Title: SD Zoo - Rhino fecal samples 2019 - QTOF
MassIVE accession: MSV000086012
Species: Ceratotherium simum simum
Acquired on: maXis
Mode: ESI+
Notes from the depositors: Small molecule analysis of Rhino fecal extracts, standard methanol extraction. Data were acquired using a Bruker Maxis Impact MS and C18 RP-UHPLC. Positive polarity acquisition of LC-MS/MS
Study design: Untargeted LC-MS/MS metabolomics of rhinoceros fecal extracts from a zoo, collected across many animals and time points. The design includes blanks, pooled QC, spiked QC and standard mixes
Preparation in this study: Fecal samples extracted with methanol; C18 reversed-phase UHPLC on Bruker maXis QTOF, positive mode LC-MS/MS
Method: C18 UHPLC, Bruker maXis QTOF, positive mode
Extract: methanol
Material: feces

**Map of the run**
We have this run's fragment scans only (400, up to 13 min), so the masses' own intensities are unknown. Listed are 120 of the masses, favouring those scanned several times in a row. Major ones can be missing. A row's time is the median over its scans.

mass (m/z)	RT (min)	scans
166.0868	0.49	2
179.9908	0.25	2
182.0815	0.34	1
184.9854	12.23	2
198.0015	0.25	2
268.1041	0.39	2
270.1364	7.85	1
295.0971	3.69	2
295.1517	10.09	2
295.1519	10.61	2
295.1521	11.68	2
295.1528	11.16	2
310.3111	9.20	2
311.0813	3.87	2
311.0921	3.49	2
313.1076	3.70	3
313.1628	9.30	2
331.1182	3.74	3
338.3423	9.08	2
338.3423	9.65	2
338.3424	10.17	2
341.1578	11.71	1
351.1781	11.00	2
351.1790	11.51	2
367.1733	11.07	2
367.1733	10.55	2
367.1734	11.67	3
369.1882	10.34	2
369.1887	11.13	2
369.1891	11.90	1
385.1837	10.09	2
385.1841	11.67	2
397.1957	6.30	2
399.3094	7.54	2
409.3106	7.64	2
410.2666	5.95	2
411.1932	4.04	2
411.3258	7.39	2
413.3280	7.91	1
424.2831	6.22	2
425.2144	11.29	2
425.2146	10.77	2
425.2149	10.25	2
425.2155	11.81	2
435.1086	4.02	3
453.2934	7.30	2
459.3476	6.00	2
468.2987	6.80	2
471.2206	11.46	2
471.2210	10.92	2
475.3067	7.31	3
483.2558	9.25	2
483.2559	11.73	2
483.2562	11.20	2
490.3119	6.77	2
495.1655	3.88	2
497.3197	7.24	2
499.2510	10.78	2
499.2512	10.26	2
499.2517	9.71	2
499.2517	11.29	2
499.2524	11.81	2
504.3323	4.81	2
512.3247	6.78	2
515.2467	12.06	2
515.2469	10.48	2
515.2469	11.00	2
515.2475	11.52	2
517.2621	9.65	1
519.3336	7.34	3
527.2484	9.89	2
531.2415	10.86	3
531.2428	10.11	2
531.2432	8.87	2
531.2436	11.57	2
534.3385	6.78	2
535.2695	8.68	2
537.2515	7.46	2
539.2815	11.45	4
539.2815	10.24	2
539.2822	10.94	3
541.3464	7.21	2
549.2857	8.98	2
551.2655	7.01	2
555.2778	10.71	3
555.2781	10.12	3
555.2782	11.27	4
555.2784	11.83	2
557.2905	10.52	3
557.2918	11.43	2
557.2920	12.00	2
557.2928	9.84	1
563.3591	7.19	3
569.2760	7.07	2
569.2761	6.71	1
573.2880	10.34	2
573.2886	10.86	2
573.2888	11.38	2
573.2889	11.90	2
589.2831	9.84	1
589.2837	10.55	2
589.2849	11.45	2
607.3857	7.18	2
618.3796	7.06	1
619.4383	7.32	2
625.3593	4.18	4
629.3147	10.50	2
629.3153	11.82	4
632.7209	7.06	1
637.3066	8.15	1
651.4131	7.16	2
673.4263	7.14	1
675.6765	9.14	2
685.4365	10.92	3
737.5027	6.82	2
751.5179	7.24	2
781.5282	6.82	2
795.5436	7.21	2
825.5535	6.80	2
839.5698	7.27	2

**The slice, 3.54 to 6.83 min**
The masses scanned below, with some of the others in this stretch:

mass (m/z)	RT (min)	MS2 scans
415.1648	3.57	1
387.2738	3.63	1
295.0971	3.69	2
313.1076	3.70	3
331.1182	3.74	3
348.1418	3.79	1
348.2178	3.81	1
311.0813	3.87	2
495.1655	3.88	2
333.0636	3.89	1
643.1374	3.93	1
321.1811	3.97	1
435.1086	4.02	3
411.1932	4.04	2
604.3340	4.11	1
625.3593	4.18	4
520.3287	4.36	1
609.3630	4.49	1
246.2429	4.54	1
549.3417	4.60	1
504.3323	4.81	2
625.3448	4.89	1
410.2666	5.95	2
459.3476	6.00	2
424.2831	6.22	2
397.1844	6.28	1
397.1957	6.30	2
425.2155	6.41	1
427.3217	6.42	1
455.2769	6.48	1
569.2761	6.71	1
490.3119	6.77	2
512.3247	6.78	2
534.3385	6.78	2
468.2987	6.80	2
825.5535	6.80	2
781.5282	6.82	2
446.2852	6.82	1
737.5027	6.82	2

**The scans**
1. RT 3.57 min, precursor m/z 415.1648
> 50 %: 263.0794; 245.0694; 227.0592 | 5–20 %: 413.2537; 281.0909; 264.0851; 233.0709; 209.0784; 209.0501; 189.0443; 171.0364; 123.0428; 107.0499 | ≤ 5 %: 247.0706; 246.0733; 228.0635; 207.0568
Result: Fragments with one fitting formula: 107.0499 C7H7O+. Candidate ion formulas, none certain: C17H27N4O6S+, score 0.09.

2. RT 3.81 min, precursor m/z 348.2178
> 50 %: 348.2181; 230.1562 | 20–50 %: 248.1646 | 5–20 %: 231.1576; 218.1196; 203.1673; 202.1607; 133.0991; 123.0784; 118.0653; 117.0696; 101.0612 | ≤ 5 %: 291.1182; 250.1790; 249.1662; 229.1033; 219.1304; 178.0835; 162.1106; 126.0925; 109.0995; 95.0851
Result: The ion is C20H30NO4+. This scan alone may not settle the call.

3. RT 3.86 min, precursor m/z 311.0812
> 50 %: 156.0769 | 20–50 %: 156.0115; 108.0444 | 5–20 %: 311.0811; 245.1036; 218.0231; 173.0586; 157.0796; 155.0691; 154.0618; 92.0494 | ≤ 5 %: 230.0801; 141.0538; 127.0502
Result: [M+H]+ of C12H14N4O4S, probably Sulfadimethoxine, COc1cc(NS(=O)(=O)c2ccc(N)cc2)nc(OC)n1.
Peak formulas, by exact mass: 92.0494 = C6H6N+; 108.0444 = C6H6NO+; 127.0502 = C5H7N2O2+; 141.0538 = C7H9O3+; 154.0618 = C6H8N3O2+; 156.0115 = C6H6NO2S+; 156.0769 = C6H10N3O2+; 218.0231 = C6H8N3O4S+; 245.1036 = C12H13N4O2+; 311.0811 = C12H15N4O4S+ (precursor)
Possible structures for C12H14N4O4S [M+H]+ (probability): Sulfadimethoxine, COc1cc(NS(=O)(=O)c2ccc(N)cc2)nc(OC)n1 0.79; sulphamoprine, COc1cc(OC)nc(NS(=O)(=O)c2ccc(N)cc2)n1 0.09; Sulfadoxine, COc1ncnc(NS(=O)(=O)c2ccc(N)cc2)c1OC 0.05; none of these 0.07

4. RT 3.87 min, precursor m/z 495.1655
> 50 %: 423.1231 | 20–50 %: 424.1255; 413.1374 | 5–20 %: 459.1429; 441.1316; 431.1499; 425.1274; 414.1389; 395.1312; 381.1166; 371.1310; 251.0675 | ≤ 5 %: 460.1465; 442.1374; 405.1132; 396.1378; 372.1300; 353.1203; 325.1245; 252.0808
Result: Ion formula probably C27H27O9+. This ion alone may not settle the call.
Peak formulas, by exact mass: 381.1166 = C18H21O9+; 413.1374 = C26H21O5+; 423.1231 = C27H19O5+; 431.1499 = C26H23O6+; 441.1316 = C27H21O6+; 459.1429 = C27H23O7+

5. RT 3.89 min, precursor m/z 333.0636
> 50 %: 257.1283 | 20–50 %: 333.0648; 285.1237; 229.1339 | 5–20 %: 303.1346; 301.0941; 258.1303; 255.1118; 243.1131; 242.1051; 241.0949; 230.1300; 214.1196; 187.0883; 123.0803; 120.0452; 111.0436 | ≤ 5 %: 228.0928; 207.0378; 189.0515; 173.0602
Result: Appears at about the same time as scan 3, and the two masses fit one molecule, C12H14N4O4S, as [M+H]+ there and [M+Na]+ here. So this ion is probably C12H14N4NaO4S+.

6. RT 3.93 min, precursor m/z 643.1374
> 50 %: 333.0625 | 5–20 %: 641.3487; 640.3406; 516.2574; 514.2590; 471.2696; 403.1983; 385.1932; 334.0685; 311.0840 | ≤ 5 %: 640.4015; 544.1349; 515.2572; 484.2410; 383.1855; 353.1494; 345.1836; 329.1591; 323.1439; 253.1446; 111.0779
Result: Appears at about the same time as scan 3, and the two masses fit one molecule, C12H14N4O4S, as [M+H]+ there and [2M+Na]+ here. That would make the ion C24H28N8NaO8S2+.

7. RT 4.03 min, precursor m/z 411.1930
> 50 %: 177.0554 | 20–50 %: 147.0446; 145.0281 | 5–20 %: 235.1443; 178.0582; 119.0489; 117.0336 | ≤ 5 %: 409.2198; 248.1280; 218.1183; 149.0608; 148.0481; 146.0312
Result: [M+H]+ of C23H26N2O5, probably COc1cc(C=CC(=O)NCCCCNC(=O)C=Cc2ccc(O)cc2)ccc1O.
Peak formulas, by exact mass: 117.0336 = C8H5O+; 119.0489 = C8H7O+; 145.0281 = C9H5O2+; 147.0446 = C9H7O2+ coumaroyl acylium; 177.0554 = C10H9O3+ feruloyl acylium; 218.1183 = C13H16NO2+
Possible structures for C23H26N2O5 [M+H]+ (probability): COc1cc(C=CC(=O)NCCCCNC(=O)C=Cc2ccc(O)cc2)ccc1O 0.71; Coumaroyl feruloylputrescine, COc1cc(C=CC(=O)N(CCCCN)C(=O)C=Cc2ccc(O)cc2)ccc1O 0.04; none of these 0.25

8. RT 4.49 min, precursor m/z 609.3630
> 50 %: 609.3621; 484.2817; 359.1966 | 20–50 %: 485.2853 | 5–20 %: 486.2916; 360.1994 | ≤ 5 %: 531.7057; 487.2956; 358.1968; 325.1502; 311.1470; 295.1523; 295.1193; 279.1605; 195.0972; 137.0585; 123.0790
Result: Ion formula probably C34H49N4O6+.
Peak formulas, by exact mass: 358.1968 = C16H28N3O6+; 359.1966 = C20H27N2O4+; 484.2817 = C27H38N3O5+; 609.3621 = C34H49N4O6+ (precursor)

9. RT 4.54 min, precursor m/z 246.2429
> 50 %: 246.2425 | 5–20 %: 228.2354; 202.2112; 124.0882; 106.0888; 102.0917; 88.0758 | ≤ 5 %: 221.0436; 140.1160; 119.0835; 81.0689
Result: The ion is C14H32NO2+. This scan alone may not settle the call.

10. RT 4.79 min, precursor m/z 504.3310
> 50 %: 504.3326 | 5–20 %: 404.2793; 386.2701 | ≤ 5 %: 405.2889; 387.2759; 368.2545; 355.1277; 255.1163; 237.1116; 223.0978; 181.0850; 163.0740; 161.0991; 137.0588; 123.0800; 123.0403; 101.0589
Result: Ion formula probably C29H46NO6+.
Peak formulas, by exact mass: 101.0589 = C5H9O2+; 123.0800 = C8H11O+; 368.2545 = C21H36O5+•; 386.2701 = C24H36NO3+; 404.2793 = C24H38NO4+; 405.2889 = C24H39NO4+•; 504.3326 = C29H46NO6+ (precursor)

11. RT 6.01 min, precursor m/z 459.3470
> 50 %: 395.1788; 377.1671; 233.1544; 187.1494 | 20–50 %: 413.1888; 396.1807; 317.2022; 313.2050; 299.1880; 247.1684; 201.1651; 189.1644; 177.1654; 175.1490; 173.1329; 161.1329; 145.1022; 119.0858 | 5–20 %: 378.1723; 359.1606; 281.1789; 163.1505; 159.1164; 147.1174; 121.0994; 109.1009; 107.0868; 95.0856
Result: The ion is C29H47O4+. This scan alone may not settle the call.

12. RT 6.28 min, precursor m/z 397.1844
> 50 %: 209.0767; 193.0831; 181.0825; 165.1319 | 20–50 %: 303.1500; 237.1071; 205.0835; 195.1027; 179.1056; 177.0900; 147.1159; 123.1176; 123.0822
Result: Ion formula probably C18H30NaO8+. This spectrum alone may not be enough to confirm it.

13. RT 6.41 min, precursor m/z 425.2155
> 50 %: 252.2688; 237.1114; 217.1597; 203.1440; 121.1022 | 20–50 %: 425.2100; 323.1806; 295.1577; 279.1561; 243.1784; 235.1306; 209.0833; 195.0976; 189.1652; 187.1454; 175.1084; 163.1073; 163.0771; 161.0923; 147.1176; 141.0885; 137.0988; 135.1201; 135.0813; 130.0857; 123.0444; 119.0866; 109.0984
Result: Precursor loses C6H10O4 to 279.1561. Fragments with one fitting formula: 163.1073 C6H15N2O3+, 161.0923 C6H13N2O3+, 147.1176 C11H15+, 135.0813 C9H11O+.

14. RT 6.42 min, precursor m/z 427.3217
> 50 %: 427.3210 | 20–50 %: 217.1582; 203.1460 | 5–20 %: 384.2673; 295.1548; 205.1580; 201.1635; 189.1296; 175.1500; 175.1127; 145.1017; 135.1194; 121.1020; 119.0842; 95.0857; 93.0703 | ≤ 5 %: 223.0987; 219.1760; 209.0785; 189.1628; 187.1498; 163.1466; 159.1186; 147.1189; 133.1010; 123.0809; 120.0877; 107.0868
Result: The ion is C28H43O3+.

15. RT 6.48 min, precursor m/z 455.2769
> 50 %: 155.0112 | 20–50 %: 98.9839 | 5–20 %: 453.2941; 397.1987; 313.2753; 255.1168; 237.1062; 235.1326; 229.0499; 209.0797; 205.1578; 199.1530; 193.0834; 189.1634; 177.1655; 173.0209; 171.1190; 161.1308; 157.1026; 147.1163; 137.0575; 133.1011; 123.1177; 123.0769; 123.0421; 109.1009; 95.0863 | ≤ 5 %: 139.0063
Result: Ion formula probably C21H44O8P+. This scan alone may not settle the call.
Peak formulas, by exact mass: 95.0863 = C7H11+; 98.9839 = H4O4P+; 109.1009 = C8H13+; 123.1177 = C9H15+; 133.1011 = C10H13+; 147.1163 = C11H15+; 155.0112 = C3H8O5P+; 173.0209 = C3H10O6P+; 189.1634 = C14H21+; 205.1578 = C14H21O+; 313.2753 = C19H37O3+; 397.1987 = C17H34O8P+

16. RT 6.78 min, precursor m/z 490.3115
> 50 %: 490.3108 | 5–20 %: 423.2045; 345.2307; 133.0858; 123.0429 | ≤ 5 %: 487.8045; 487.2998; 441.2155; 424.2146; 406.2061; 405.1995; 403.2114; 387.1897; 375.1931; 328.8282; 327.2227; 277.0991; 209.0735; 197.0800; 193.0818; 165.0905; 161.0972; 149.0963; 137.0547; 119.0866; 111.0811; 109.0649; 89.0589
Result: Fragments with one fitting formula: 149.0963 C10H13O+, 111.0811 C7H11O+, 109.0649 C7H9O+.

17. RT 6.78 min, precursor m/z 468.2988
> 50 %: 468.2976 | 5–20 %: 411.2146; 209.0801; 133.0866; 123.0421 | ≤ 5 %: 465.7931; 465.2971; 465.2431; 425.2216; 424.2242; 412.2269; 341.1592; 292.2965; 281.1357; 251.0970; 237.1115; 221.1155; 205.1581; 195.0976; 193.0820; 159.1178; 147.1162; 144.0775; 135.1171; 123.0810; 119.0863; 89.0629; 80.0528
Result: Fragments with one fitting formula: 147.1162 C11H15+, 135.1171 C10H15+, 133.0866 C6H13O3+, 123.0810 C8H11O+, 119.0863 C9H11+.

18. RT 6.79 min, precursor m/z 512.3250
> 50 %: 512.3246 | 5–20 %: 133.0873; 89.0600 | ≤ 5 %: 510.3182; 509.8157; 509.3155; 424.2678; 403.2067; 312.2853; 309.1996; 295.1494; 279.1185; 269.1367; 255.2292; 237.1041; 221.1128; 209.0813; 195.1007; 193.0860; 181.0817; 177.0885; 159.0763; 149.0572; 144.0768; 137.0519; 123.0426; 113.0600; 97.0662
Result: Fragments with one fitting formula: 159.0763 C6H11N2O3+, 144.0768 C5H10N3O2+, 113.0600 C6H9O2+, 89.0600 C4H9O2+.

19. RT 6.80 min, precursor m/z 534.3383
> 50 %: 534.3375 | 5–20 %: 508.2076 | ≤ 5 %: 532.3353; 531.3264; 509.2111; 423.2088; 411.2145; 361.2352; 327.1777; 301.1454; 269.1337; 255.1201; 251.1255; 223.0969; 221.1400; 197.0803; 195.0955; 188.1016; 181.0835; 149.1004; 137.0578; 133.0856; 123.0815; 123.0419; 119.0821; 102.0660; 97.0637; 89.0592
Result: Fragments with one fitting formula: 102.0660 C3H8N3O+, 89.0592 C4H9O2+.

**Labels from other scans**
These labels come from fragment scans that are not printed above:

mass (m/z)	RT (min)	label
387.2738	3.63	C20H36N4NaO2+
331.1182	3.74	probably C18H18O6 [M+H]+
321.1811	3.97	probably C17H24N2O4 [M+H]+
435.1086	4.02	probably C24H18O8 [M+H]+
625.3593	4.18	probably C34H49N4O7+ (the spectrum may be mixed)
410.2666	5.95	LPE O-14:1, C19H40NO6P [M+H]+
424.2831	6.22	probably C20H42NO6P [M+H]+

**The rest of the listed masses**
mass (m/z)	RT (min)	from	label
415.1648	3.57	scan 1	unlabelled
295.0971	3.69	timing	probably [M+H-2H2O]+ of the molecule that gives 331.1182 (C18H18O6)
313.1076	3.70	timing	probably [M+H-H2O]+ of the molecule that gives 331.1182 (C18H18O6)
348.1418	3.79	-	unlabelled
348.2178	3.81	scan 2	probably C20H30NO4+
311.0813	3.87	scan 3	likely Sulfadimethoxine, C12H14N4O4S [M+H]+, often an added standard
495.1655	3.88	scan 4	tentatively C27H27O9+
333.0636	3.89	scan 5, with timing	probably [M+Na]+ of the molecule that gives 311.0813 (likely Sulfadimethoxine), often an added standard
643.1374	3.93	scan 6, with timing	probably [2M+Na]+ of the molecule that gives 311.0813 (likely Sulfadimethoxine), often an added standard
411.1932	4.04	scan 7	likely COc1cc(C=CC(=O)NCCCCNC(=O)C=Cc2ccc(O)cc2)ccc1O, C23H26N2O5 [M+H]+
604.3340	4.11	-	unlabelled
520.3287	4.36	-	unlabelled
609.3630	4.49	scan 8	tentatively C34H49N4O6+
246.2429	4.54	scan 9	probably C14H32NO2+
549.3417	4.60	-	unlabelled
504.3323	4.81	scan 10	tentatively C29H46NO6+
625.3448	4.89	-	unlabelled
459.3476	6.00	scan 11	probably C29H47O4+
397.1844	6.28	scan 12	tentatively C18H30NaO8+
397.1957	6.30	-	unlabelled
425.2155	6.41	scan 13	unlabelled
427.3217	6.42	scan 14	probably C28H43O3+
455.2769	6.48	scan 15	tentatively C21H44O8P+
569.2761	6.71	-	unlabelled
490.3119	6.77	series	probably a PEG-type polymer or detergent, in a series with steps of C2H4O
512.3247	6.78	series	probably a PEG-type polymer or detergent, in a series with steps of C2H4O
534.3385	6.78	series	probably a PEG-type polymer or detergent, in a series with steps of C2H4O
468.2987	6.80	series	probably a PEG-type polymer or detergent, in a series with steps of C2H4O
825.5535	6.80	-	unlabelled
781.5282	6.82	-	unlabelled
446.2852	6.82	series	probably a PEG-type polymer or detergent, in a series with steps of C2H4O
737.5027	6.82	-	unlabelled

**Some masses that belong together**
- At 3.74 min, 3 masses probably come from one molecule, C18H18O6: 331.1182 [M+H]+, 313.1076 [M+H-H2O]+ and 295.0971 [M+H-2H2O]+.
- At 3.87 min, 3 masses probably come from one molecule, likely Sulfadimethoxine (C12H14N4O4S), often an added standard: 311.0813 [M+H]+, 333.0636 [M+Na]+ and 643.1374 [2M+Na]+.